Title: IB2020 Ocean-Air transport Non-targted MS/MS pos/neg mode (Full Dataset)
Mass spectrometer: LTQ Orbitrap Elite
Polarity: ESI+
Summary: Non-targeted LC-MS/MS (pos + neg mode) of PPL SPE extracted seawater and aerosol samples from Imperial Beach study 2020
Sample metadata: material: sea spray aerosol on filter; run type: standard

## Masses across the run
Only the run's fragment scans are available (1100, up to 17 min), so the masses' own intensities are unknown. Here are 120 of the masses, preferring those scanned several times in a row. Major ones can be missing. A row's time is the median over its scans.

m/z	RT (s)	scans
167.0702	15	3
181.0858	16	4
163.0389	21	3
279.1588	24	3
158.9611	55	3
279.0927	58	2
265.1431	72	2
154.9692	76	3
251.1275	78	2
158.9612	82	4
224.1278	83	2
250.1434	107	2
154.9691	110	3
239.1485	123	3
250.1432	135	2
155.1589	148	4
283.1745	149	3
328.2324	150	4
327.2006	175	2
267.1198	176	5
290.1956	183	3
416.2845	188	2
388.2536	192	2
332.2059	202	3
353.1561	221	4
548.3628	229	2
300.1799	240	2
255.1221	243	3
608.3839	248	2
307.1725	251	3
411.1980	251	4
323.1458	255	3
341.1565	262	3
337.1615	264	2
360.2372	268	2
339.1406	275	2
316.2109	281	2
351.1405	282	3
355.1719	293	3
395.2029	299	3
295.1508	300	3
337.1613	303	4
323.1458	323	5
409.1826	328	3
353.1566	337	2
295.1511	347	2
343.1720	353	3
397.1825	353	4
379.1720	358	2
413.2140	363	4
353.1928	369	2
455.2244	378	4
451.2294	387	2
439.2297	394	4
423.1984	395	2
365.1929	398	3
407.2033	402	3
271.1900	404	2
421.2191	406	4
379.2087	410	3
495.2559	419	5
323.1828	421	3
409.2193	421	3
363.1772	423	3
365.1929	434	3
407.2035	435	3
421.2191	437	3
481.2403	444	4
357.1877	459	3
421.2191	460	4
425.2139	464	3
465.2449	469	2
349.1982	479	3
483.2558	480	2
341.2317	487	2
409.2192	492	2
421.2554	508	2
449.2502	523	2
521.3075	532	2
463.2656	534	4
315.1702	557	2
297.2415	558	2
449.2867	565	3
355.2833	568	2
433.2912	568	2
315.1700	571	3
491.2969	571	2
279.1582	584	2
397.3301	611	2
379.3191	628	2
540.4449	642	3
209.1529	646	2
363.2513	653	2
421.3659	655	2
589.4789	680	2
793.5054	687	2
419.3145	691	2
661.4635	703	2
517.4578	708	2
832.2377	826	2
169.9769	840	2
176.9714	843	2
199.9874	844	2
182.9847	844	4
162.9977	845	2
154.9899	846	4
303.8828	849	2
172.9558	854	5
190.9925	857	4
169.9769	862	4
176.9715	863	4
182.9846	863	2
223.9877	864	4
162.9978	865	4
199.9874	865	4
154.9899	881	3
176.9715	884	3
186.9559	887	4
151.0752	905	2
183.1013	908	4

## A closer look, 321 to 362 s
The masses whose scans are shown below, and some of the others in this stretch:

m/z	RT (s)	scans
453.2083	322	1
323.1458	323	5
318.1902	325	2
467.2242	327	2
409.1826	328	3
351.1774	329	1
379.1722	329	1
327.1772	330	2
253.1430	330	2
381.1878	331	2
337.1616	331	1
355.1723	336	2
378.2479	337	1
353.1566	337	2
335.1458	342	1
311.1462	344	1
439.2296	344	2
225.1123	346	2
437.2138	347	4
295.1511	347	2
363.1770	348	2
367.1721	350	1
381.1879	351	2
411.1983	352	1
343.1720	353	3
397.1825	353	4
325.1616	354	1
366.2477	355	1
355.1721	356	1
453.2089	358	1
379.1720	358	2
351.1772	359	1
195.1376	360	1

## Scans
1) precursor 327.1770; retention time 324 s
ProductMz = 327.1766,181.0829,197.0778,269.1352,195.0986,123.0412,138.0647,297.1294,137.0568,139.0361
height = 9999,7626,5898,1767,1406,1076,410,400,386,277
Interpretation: Ion formula probably C15H28NaO6+.
Peaks:
  m/z 123.0412 C5H8NaO2+
  m/z 137.0568 C6H10NaO2+
  m/z 181.0829 C8H14NaO3+
  m/z 195.0986 C9H16NaO3+
  m/z 197.0778 C8H14NaO4+
  m/z 297.1294 C13H22NaO6+ (loss of C2H6)
  m/z 327.1766 C15H28NaO6+ precursor

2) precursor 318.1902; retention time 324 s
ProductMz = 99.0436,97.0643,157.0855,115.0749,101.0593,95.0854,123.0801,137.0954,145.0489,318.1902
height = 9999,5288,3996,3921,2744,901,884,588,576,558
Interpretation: The ion is C15H28NO6+.
Peaks:
  m/z 95.0854 C7H11+
  m/z 97.0643 C6H9O+
  m/z 99.0436 C5H7O2+
  m/z 101.0593 C5H9O2+
  m/z 115.0749 C6H11O2+
  m/z 137.0954 C9H13O+
  m/z 145.0489 C6H9O4+
  m/z 157.0855 C8H13O3+
  m/z 318.1902 C15H28NO6+ precursor

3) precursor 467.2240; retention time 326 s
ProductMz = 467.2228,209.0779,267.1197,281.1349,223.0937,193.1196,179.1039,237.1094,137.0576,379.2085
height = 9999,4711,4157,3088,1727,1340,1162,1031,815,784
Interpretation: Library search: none. Candidate ion formulas, none certain: C22H36NaO9+ 0.34.

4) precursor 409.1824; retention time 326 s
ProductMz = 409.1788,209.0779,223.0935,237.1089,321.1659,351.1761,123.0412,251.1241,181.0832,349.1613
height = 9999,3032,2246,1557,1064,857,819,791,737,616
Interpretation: Ion formula probably C19H30NaO8+.
Peaks:
  m/z 123.0412 C5H8NaO2+
  m/z 181.0832 C8H14NaO3+
  m/z 209.0779 C9H14NaO4+
  m/z 223.0935 C10H16NaO4+
  m/z 237.1089 C11H18NaO4+
  m/z 251.1241 C12H20NaO4+
  m/z 349.1613 C17H26NaO6+ (loss of C2H4O2)
  m/z 409.1788 C19H30NaO8+ precursor

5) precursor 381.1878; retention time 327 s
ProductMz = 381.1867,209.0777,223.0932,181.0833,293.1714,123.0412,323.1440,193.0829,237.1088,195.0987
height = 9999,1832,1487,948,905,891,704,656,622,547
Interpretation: C18H30NaO7+; most likely C18H30O7 as [M+Na]+. No structure assigned.
Peaks:
  m/z 123.0412 C5H8NaO2+
  m/z 181.0833 C8H14NaO3+
  m/z 193.0829 C9H14NaO3+
  m/z 195.0987 C9H16NaO3+
  m/z 209.0777 C9H14NaO4+
  m/z 223.0932 C10H16NaO4+
  m/z 237.1088 C11H18NaO4+
  m/z 323.1440 C15H24NaO6+ (loss of C3H6O)
  m/z 381.1867 C18H30NaO7+ precursor

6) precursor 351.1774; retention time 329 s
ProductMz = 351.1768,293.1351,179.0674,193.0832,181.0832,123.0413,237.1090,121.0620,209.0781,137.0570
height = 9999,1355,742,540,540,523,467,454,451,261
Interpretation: C17H28NaO6+; most likely C17H28O6 as [M+Na]+. No structure assigned.
Peaks:
  m/z 121.0620 C6H10NaO+
  m/z 123.0413 C5H8NaO2+
  m/z 137.0570 C6H10NaO2+
  m/z 179.0674 C8H12NaO3+
  m/z 181.0832 C8H14NaO3+
  m/z 193.0832 C9H14NaO3+
  m/z 209.0781 C9H14NaO4+
  m/z 237.1090 C11H18NaO4+
  m/z 351.1768 C17H28NaO6+ precursor

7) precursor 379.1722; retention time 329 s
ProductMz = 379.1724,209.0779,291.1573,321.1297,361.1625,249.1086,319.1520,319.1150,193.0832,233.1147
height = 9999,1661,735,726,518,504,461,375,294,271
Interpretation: C18H28NaO7+; most likely C18H28O7 as [M+Na]+. No structure assigned.
Peaks:
  m/z 193.0832 C9H14NaO3+
  m/z 209.0779 C9H14NaO4+
  m/z 233.1147 C12H18NaO3+
  m/z 249.1086 C12H18NaO4+
  m/z 319.1150 C15H20NaO6+ (loss of C3H8O)
  m/z 361.1625 C18H26NaO6+ (loss of H2O)
  m/z 379.1724 C18H28NaO7+ precursor

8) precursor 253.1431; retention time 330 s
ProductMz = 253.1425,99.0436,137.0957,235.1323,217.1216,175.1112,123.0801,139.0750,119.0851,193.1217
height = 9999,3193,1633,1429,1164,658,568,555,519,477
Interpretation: The ion is C14H21O4+.
Peaks:
  m/z 99.0436 C5H7O2+
  m/z 119.0851 C9H11+
  m/z 137.0957 C9H13O+
  m/z 139.0750 C8H11O2+
  m/z 175.1112 C12H15O+ (loss of C2H6O3)
  m/z 193.1217 C12H17O2+ (loss of C2H4O2)
  m/z 217.1216 C14H17O2+ (loss of 2 H2O)
  m/z 235.1323 C14H19O3+ (loss of H2O)
  m/z 253.1425 C14H21O4+ precursor

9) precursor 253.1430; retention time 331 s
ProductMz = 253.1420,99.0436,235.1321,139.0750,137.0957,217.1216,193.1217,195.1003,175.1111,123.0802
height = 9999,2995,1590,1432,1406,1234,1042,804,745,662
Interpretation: The ion is C14H21O4+.
Peaks:
  m/z 99.0436 C5H7O2+
  m/z 137.0957 C9H13O+
  m/z 139.0750 C8H11O2+
  m/z 175.1111 C12H15O+ (loss of C2H6O3)
  m/z 193.1217 C12H17O2+ (loss of C2H4O2)
  m/z 195.1003 C11H15O3+ (loss of C3H6O)
  m/z 217.1216 C14H17O2+ (loss of 2 H2O)
  m/z 235.1321 C14H19O3+ (loss of H2O)
  m/z 253.1420 C14H21O4+ precursor

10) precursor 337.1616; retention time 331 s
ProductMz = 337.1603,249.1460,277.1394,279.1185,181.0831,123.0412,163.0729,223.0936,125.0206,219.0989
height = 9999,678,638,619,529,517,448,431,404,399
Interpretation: C16H26NaO6+; most likely C16H26O6 as [M+Na]+. No structure assigned.
Peaks:
  m/z 123.0412 C5H8NaO2+
  m/z 125.0206 C4H6NaO3+
  m/z 163.0729 C8H12NaO2+
  m/z 181.0831 C8H14NaO3+
  m/z 219.0989 C11H16NaO3+
  m/z 223.0936 C10H16NaO4+
  m/z 277.1394 C14H22NaO4+ (loss of C2H4O2)
  m/z 279.1185 C13H20NaO5+ (loss of C3H6O)
  m/z 337.1603 C16H26NaO6+ precursor

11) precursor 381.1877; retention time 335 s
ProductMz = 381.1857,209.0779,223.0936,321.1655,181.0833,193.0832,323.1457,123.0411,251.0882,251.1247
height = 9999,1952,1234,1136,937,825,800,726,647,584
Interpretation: C18H30NaO7+; most likely C18H30O7 as [M+Na]+. No structure assigned.
Peaks:
  m/z 123.0411 C5H8NaO2+
  m/z 181.0833 C8H14NaO3+
  m/z 193.0832 C9H14NaO3+
  m/z 209.0779 C9H14NaO4+
  m/z 223.0936 C10H16NaO4+
  m/z 251.0882 C11H16NaO5+
  m/z 251.1247 C12H20NaO4+
  m/z 321.1655 C16H26NaO5+ (loss of C2H4O2)
  m/z 381.1857 C18H30NaO7+ precursor

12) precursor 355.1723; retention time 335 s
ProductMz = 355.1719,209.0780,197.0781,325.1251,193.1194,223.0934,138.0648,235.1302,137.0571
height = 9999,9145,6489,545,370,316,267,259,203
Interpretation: Ion formula probably C16H28NaO7+. This ion alone may not settle the call.
Peaks:
  m/z 193.1194 C10H18NaO2+
  m/z 197.0781 C8H14NaO4+
  m/z 209.0780 C9H14NaO4+
  m/z 325.1251 C14H22NaO7+ (loss of C2H6)
  m/z 355.1719 C16H28NaO7+ precursor

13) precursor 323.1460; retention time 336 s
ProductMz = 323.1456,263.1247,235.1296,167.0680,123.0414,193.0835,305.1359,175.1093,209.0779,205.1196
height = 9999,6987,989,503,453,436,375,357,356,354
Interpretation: C15H24NaO6+; most likely C15H24O6 as [M+Na]+. No structure assigned.
Peaks:
  m/z 123.0414 C5H8NaO2+
  m/z 167.0680 C7H12NaO3+
  m/z 175.1093 C10H16NaO+
  m/z 193.0835 C9H14NaO3+
  m/z 205.1196 C11H18NaO2+
  m/z 209.0779 C9H14NaO4+
  m/z 235.1296 C12H20NaO3+ (loss of C3H4O3)
  m/z 263.1247 C13H20NaO4+ (loss of C2H4O2)
  m/z 305.1359 C15H22NaO5+ (loss of H2O)
  m/z 323.1456 C15H24NaO6+ precursor

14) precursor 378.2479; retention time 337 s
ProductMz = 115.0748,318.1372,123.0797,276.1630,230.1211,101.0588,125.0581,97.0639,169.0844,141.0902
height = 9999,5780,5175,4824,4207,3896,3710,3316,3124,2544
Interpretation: Ion formula probably C18H36NO7+.
Peaks:
  m/z 97.0639 C6H9O+
  m/z 101.0588 C5H9O2+
  m/z 115.0748 C6H11O2+
  m/z 125.0581 C7H9O2+
  m/z 141.0902 C8H13O2+
  m/z 169.0844 C9H13O3+

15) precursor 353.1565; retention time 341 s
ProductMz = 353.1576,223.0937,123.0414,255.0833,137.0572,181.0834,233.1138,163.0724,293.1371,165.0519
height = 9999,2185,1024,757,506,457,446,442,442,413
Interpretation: C16H26NaO7+; most likely C16H26O7 as [M+Na]+. No structure assigned.
Peaks:
  m/z 123.0414 C5H8NaO2+
  m/z 137.0572 C6H10NaO2+
  m/z 163.0724 C8H12NaO2+
  m/z 165.0519 C7H10NaO3+
  m/z 181.0834 C8H14NaO3+
  m/z 223.0937 C10H16NaO4+
  m/z 233.1138 C12H18NaO3+
  m/z 293.1371 C16H21O5+
  m/z 353.1576 C16H26NaO7+ precursor

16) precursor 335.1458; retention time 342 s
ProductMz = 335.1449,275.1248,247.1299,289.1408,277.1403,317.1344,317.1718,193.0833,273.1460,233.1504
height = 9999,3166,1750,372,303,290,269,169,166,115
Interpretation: C16H24NaO6+; most likely C16H24O6 as [M+Na]+. No structure assigned.
Peaks:
  m/z 193.0833 C9H14NaO3+
  m/z 247.1299 C13H20NaO3+ (loss of C3H4O3)
  m/z 273.1460 C15H22NaO3+ (loss of CH2O3)
  m/z 275.1248 C14H20NaO4+ (loss of C2H4O2)
  m/z 289.1408 C15H22NaO4+ (loss of CH2O2)
  m/z 317.1344 C16H22NaO5+ (loss of H2O)
  m/z 335.1449 C16H24NaO6+ precursor

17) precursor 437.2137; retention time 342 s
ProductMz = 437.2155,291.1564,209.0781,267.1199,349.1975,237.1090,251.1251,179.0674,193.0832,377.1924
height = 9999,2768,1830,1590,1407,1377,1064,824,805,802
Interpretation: C21H34NaO8+; most likely C21H34O8 as [M+Na]+. No structure assigned.
Peaks:
  m/z 179.0674 C8H12NaO3+
  m/z 193.0832 C9H14NaO3+
  m/z 209.0781 C9H14NaO4+
  m/z 237.1090 C11H18NaO4+
  m/z 291.1564 C15H24NaO4+
  m/z 377.1924 C19H30NaO6+ (loss of C2H4O2)
  m/z 437.2155 C21H34NaO8+ precursor

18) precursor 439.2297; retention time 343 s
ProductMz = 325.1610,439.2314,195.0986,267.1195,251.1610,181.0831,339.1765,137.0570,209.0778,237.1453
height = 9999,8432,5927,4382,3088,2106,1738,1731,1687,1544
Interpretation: C21H36NaO8+; most likely C21H36O8 as [M+Na]+. No structure assigned.
Peaks:
  m/z 137.0570 C6H10NaO2+
  m/z 181.0831 C8H14NaO3+
  m/z 195.0986 C9H16NaO3+
  m/z 209.0778 C9H14NaO4+
  m/z 237.1453 C12H22NaO3+
  m/z 251.1610 C13H24NaO3+
  m/z 267.1195 C12H20NaO5+
  m/z 439.2314 C21H36NaO8+ precursor

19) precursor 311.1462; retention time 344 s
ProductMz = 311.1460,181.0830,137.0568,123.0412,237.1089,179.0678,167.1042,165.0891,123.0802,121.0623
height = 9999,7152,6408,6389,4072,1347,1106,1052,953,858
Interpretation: C14H24NaO6+; most likely C14H24O6 as [M+Na]+. No structure assigned. This scan alone may not settle the call.
Peaks:
  m/z 121.0623 C6H10NaO+
  m/z 123.0412 C5H8NaO2+
  m/z 137.0568 C6H10NaO2+
  m/z 165.0891 C8H14NaO2+
  m/z 167.1042 C8H16NaO2+
  m/z 179.0678 C8H12NaO3+
  m/z 181.0830 C8H14NaO3+
  m/z 237.1089 C11H18NaO4+ (loss of C3H6O2)
  m/z 311.1460 C14H24NaO6+ precursor

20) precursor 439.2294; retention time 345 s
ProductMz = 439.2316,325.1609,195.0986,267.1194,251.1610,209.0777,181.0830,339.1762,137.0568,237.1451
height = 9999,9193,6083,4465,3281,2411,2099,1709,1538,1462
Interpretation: C21H36NaO8+; most likely C21H36O8 as [M+Na]+. No structure assigned.
Peaks:
  m/z 137.0568 C6H10NaO2+
  m/z 181.0830 C8H14NaO3+
  m/z 195.0986 C9H16NaO3+
  m/z 209.0777 C9H14NaO4+
  m/z 237.1451 C12H22NaO3+
  m/z 251.1610 C13H24NaO3+
  m/z 267.1194 C12H20NaO5+
  m/z 339.1762 C16H28NaO6+
  m/z 439.2316 C21H36NaO8+ precursor

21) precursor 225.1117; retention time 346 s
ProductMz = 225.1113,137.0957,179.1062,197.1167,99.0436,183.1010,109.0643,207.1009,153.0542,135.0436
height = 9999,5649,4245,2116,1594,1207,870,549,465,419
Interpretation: C12H17O4+; most likely C12H16O4 as [M+H]+. No structure assigned.
Peaks:
  m/z 99.0436 C5H7O2+
  m/z 109.0643 C7H9O+
  m/z 135.0436 C8H7O2+ (loss of C4H10O2)
  m/z 137.0957 C9H13O+ (loss of C3H4O3)
  m/z 153.0542 C8H9O3+ (loss of C4H8O)
  m/z 179.1062 C11H15O2+ (loss of CH2O2)
  m/z 183.1010 C10H15O3+ (loss of C2H2O)
  m/z 197.1167 C11H17O3+ (loss of CO)
  m/z 207.1009 C12H15O3+ (loss of H2O)
  m/z 225.1113 C12H17O4+ precursor

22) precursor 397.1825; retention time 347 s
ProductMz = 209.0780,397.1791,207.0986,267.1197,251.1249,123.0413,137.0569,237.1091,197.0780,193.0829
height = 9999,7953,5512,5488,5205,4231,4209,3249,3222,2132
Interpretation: C18H30NaO8+; most likely C18H30O8 as [M+Na]+. No structure assigned.
Peaks:
  m/z 123.0413 C5H8NaO2+
  m/z 137.0569 C6H10NaO2+
  m/z 193.0829 C9H14NaO3+
  m/z 197.0780 C8H14NaO4+
  m/z 207.0986 C10H16NaO3+
  m/z 209.0780 C9H14NaO4+
  m/z 237.1091 C11H18NaO4+
  m/z 251.1249 C12H20NaO4+
  m/z 397.1791 C18H30NaO8+ precursor

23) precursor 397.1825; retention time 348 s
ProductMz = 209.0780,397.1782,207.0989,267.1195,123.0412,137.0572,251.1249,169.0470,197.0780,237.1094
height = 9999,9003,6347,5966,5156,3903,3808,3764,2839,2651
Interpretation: C18H30NaO8+; most likely C18H30O8 as [M+Na]+. No structure assigned. This scan alone may not settle the call.
Peaks:
  m/z 123.0412 C5H8NaO2+
  m/z 137.0572 C6H10NaO2+
  m/z 169.0470 C6H10NaO4+
  m/z 197.0780 C8H14NaO4+
  m/z 207.0989 C10H16NaO3+
  m/z 209.0780 C9H14NaO4+
  m/z 251.1249 C12H20NaO4+
  m/z 267.1195 C12H20NaO5+
  m/z 397.1782 C18H30NaO8+ precursor

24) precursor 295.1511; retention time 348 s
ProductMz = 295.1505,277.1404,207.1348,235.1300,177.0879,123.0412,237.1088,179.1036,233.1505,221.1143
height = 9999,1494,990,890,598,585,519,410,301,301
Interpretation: C14H24NaO5+; most likely C14H24O5 as [M+Na]+. No structure assigned.
Peaks:
  m/z 123.0412 C5H8NaO2+
  m/z 177.0879 C9H14NaO2+
  m/z 179.1036 C9H16NaO2+
  m/z 207.1348 C11H20NaO2+ (loss of C3H4O3)
  m/z 221.1143 C11H18NaO3+ (loss of C3H6O2)
  m/z 233.1505 C13H22NaO2+ (loss of CH2O3)
  m/z 235.1300 C12H20NaO3+ (loss of C2H4O2)
  m/z 237.1088 C11H18NaO4+ (loss of C3H6O)
  m/z 277.1404 C14H22NaO4+ (loss of H2O)
  m/z 295.1505 C14H24NaO5+ precursor

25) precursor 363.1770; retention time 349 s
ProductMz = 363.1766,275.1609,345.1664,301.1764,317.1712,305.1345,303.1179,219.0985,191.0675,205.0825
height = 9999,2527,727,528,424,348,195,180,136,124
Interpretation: C18H28NaO6+; most likely C18H28O6 as [M+Na]+. No structure assigned.
Peaks:
  m/z 191.0675 C9H12NaO3+
  m/z 205.0825 C10H14NaO3+
  m/z 219.0985 C11H16NaO3+
  m/z 301.1764 C17H26NaO3+ (loss of CH2O3)
  m/z 303.1179 C15H20NaO5+ (loss of C3H8O)
  m/z 305.1345 C15H22NaO5+ (loss of C3H6O)
  m/z 317.1712 C17H26NaO4+ (loss of CH2O2)
  m/z 345.1664 C18H26NaO5+ (loss of H2O)
  m/z 363.1766 C18H28NaO6+ precursor

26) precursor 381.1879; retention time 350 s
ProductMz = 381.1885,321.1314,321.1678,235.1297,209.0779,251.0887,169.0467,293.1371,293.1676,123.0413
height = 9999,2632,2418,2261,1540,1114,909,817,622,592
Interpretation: C18H30NaO7+; most likely C18H30O7 as [M+Na]+. No structure assigned.
Peaks:
  m/z 123.0413 C5H8NaO2+
  m/z 169.0467 C6H10NaO4+
  m/z 209.0779 C9H14NaO4+
  m/z 235.1297 C12H20NaO3+
  m/z 251.0887 C11H16NaO5+
  m/z 293.1371 C16H21O5+
  m/z 321.1314 C15H22NaO6+ (loss of C3H8O)
  m/z 381.1885 C18H30NaO7+ precursor

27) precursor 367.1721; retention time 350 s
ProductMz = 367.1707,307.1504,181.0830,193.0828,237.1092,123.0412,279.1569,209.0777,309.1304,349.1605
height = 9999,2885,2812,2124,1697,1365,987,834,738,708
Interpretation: Ion formula probably C17H28NaO7+.
Peaks:
  m/z 123.0412 C5H8NaO2+
  m/z 181.0830 C8H14NaO3+
  m/z 193.0828 C9H14NaO3+
  m/z 209.0777 C9H14NaO4+
  m/z 237.1092 C11H18NaO4+
  m/z 307.1504 C15H24NaO5+ (loss of C2H4O2)
  m/z 349.1605 C17H26NaO6+ (loss of H2O)
  m/z 367.1707 C17H28NaO7+ precursor

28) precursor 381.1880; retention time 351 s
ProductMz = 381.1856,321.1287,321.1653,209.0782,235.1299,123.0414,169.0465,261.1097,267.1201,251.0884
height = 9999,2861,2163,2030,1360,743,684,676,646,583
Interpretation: C18H30NaO7+; most likely C18H30O7 as [M+Na]+. No structure assigned.
Peaks:
  m/z 123.0414 C5H8NaO2+
  m/z 169.0465 C6H10NaO4+
  m/z 209.0782 C9H14NaO4+
  m/z 235.1299 C12H20NaO3+
  m/z 251.0884 C11H16NaO5+
  m/z 321.1287 C15H22NaO6+ (loss of C3H8O)
  m/z 321.1653 C16H26NaO5+ (loss of C2H4O2)
  m/z 381.1856 C18H30NaO7+ precursor

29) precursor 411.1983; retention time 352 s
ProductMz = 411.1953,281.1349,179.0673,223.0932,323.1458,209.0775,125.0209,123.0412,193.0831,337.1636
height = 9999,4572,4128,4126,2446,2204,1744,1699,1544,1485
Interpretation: C19H32NaO8+; most likely C19H32O8 as [M+Na]+. No structure assigned.
Peaks:
  m/z 123.0412 C5H8NaO2+
  m/z 125.0209 C4H6NaO3+
  m/z 179.0673 C8H12NaO3+
  m/z 193.0831 C9H14NaO3+
  m/z 209.0775 C9H14NaO4+
  m/z 223.0932 C10H16NaO4+
  m/z 281.1349 C13H22NaO5+
  m/z 337.1636 C18H25O6+
  m/z 411.1953 C19H32NaO8+ precursor

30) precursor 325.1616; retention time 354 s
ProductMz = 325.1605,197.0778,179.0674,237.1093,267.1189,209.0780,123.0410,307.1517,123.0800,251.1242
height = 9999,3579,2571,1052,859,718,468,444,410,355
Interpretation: C15H26NaO6+; most likely C15H26O6 as [M+Na]+. No structure assigned.
Peaks:
  m/z 123.0410 C5H8NaO2+
  m/z 179.0674 C8H12NaO3+
  m/z 197.0778 C8H14NaO4+
  m/z 209.0780 C9H14NaO4+
  m/z 237.1093 C11H18NaO4+ (loss of C4H8O2)
  m/z 251.1242 C12H20NaO4+ (loss of C3H6O2)
  m/z 267.1189 C12H20NaO5+ (loss of C3H6O)
  m/z 307.1517 C15H24NaO5+ (loss of H2O)
  m/z 325.1605 C15H26NaO6+ precursor

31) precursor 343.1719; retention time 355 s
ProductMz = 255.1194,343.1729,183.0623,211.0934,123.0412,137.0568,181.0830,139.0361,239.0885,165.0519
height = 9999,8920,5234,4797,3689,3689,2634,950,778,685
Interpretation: C15H28NaO7+; most likely C15H28O7 as [M+Na]+. No structure assigned.
Peaks:
  m/z 123.0412 C5H8NaO2+
  m/z 137.0568 C6H10NaO2+
  m/z 139.0361 C5H8NaO3+
  m/z 165.0519 C7H10NaO3+
  m/z 181.0830 C8H14NaO3+
  m/z 183.0623 C7H12NaO4+
  m/z 211.0934 C9H16NaO4+
  m/z 239.0885 C10H16NaO5+
  m/z 255.1194 C11H20NaO5+ (loss of C4H8O2)
  m/z 343.1729 C15H28NaO7+ precursor

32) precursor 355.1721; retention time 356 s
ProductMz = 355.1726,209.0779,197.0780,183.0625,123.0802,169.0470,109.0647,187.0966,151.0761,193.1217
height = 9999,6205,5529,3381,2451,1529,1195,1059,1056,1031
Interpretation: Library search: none. Candidate ion formulas, none certain: C16H28NaO7+ 0.22.

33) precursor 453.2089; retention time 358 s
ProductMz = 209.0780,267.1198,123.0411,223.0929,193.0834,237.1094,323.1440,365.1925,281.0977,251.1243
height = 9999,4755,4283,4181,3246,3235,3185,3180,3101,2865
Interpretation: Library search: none. Candidate ion formulas, none certain: C21H34NaO9+ 0.17.

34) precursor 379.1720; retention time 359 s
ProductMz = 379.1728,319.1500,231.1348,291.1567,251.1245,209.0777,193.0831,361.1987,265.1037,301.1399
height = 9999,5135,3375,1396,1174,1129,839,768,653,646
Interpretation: C18H28NaO7+; most likely C18H28O7 as [M+Na]+. No structure assigned.
Peaks:
  m/z 193.0831 C9H14NaO3+
  m/z 209.0777 C9H14NaO4+
  m/z 231.1348 C13H20NaO2+
  m/z 251.1245 C12H20NaO4+
  m/z 265.1037 C12H18NaO5+
  m/z 301.1399 C16H22NaO4+ (loss of C2H6O3)
  m/z 319.1500 C16H24NaO5+ (loss of C2H4O2)
  m/z 379.1728 C18H28NaO7+ precursor

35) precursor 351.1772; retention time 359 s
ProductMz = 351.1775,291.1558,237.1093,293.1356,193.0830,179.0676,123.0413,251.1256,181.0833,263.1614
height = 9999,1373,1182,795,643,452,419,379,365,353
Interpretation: Ion formula probably C17H28NaO6+. This scan alone may not settle the call.
Peaks:
  m/z 123.0413 C5H8NaO2+
  m/z 179.0676 C8H12NaO3+
  m/z 181.0833 C8H14NaO3+
  m/z 193.0830 C9H14NaO3+
  m/z 237.1093 C11H18NaO4+
  m/z 291.1558 C15H24NaO4+ (loss of C2H4O2)
  m/z 351.1775 C17H28NaO6+ precursor

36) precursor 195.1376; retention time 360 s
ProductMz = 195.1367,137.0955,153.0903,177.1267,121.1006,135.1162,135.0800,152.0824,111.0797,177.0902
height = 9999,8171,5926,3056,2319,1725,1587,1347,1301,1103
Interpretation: The ion is C12H19O2+.
Peaks:
  m/z 111.0797 C7H11O+ (loss of C5H8O)
  m/z 121.1006 C9H13+ (loss of C3H6O2)
  m/z 135.0800 C9H11O+ (loss of C3H8O)
  m/z 135.1162 C10H15+ (loss of C2H4O2)
  m/z 137.0955 C9H13O+ (loss of C3H6O)
  m/z 152.0824 C9H12O2+•
  m/z 153.0903 C9H13O2+ (loss of C3H6)
  m/z 177.1267 C12H17O+ (loss of H2O)
  m/z 195.1367 C12H19O2+ precursor

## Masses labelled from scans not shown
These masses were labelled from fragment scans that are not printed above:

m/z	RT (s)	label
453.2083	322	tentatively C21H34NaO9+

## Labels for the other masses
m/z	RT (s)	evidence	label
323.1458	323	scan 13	probably C15H24O6 [M+Na]+
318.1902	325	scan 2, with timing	probably [M+NH4]+ of the molecule that gives 323.1458 (C15H24O6)
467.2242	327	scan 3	no label
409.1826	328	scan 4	tentatively C19H30NaO8+
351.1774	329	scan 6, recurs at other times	probably C17H28O6 [M+Na]+ (perhaps background, or a peak's tail)
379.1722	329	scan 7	probably C18H28O7 [M+Na]+
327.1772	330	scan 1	tentatively C15H28NaO6+
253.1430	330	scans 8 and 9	C14H21O4+
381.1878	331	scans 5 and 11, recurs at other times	probably C18H30O7 [M+Na]+ (perhaps background, or a peak's tail)
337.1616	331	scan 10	probably C16H26O6 [M+Na]+
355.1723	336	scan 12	tentatively C16H28NaO7+
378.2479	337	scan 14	tentatively C18H36NO7+
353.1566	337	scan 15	probably C16H26O7 [M+Na]+
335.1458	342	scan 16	probably C16H24O6 [M+Na]+
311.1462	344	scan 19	probably C14H24O6 [M+Na]+
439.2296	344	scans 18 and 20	probably C21H36O8 [M+Na]+
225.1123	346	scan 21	probably C12H16O4 [M+H]+
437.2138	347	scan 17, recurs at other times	probably C21H34O8 [M+Na]+ (perhaps background, or a peak's tail)
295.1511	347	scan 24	probably C14H24O5 [M+Na]+
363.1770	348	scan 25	probably C18H28O6 [M+Na]+
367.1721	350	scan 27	tentatively C17H28NaO7+
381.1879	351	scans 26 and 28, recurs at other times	probably C18H30O7 [M+Na]+ (perhaps background, or a peak's tail)
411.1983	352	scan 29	probably C19H32O8 [M+Na]+
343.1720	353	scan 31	probably C15H28O7 [M+Na]+
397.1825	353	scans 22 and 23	probably C18H30O8 [M+Na]+
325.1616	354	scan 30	probably C15H26O6 [M+Na]+
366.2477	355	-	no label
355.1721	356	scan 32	no label
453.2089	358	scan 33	no label
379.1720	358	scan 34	probably C18H28O7 [M+Na]+
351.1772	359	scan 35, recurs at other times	tentatively C17H28NaO6+ (perhaps background, or a peak's tail)
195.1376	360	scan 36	C12H19O2+

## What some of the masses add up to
- At 323 s, 2 masses probably come from one molecule, C15H24O6: 323.1458 [M+Na]+ and 318.1902 [M+NH4]+.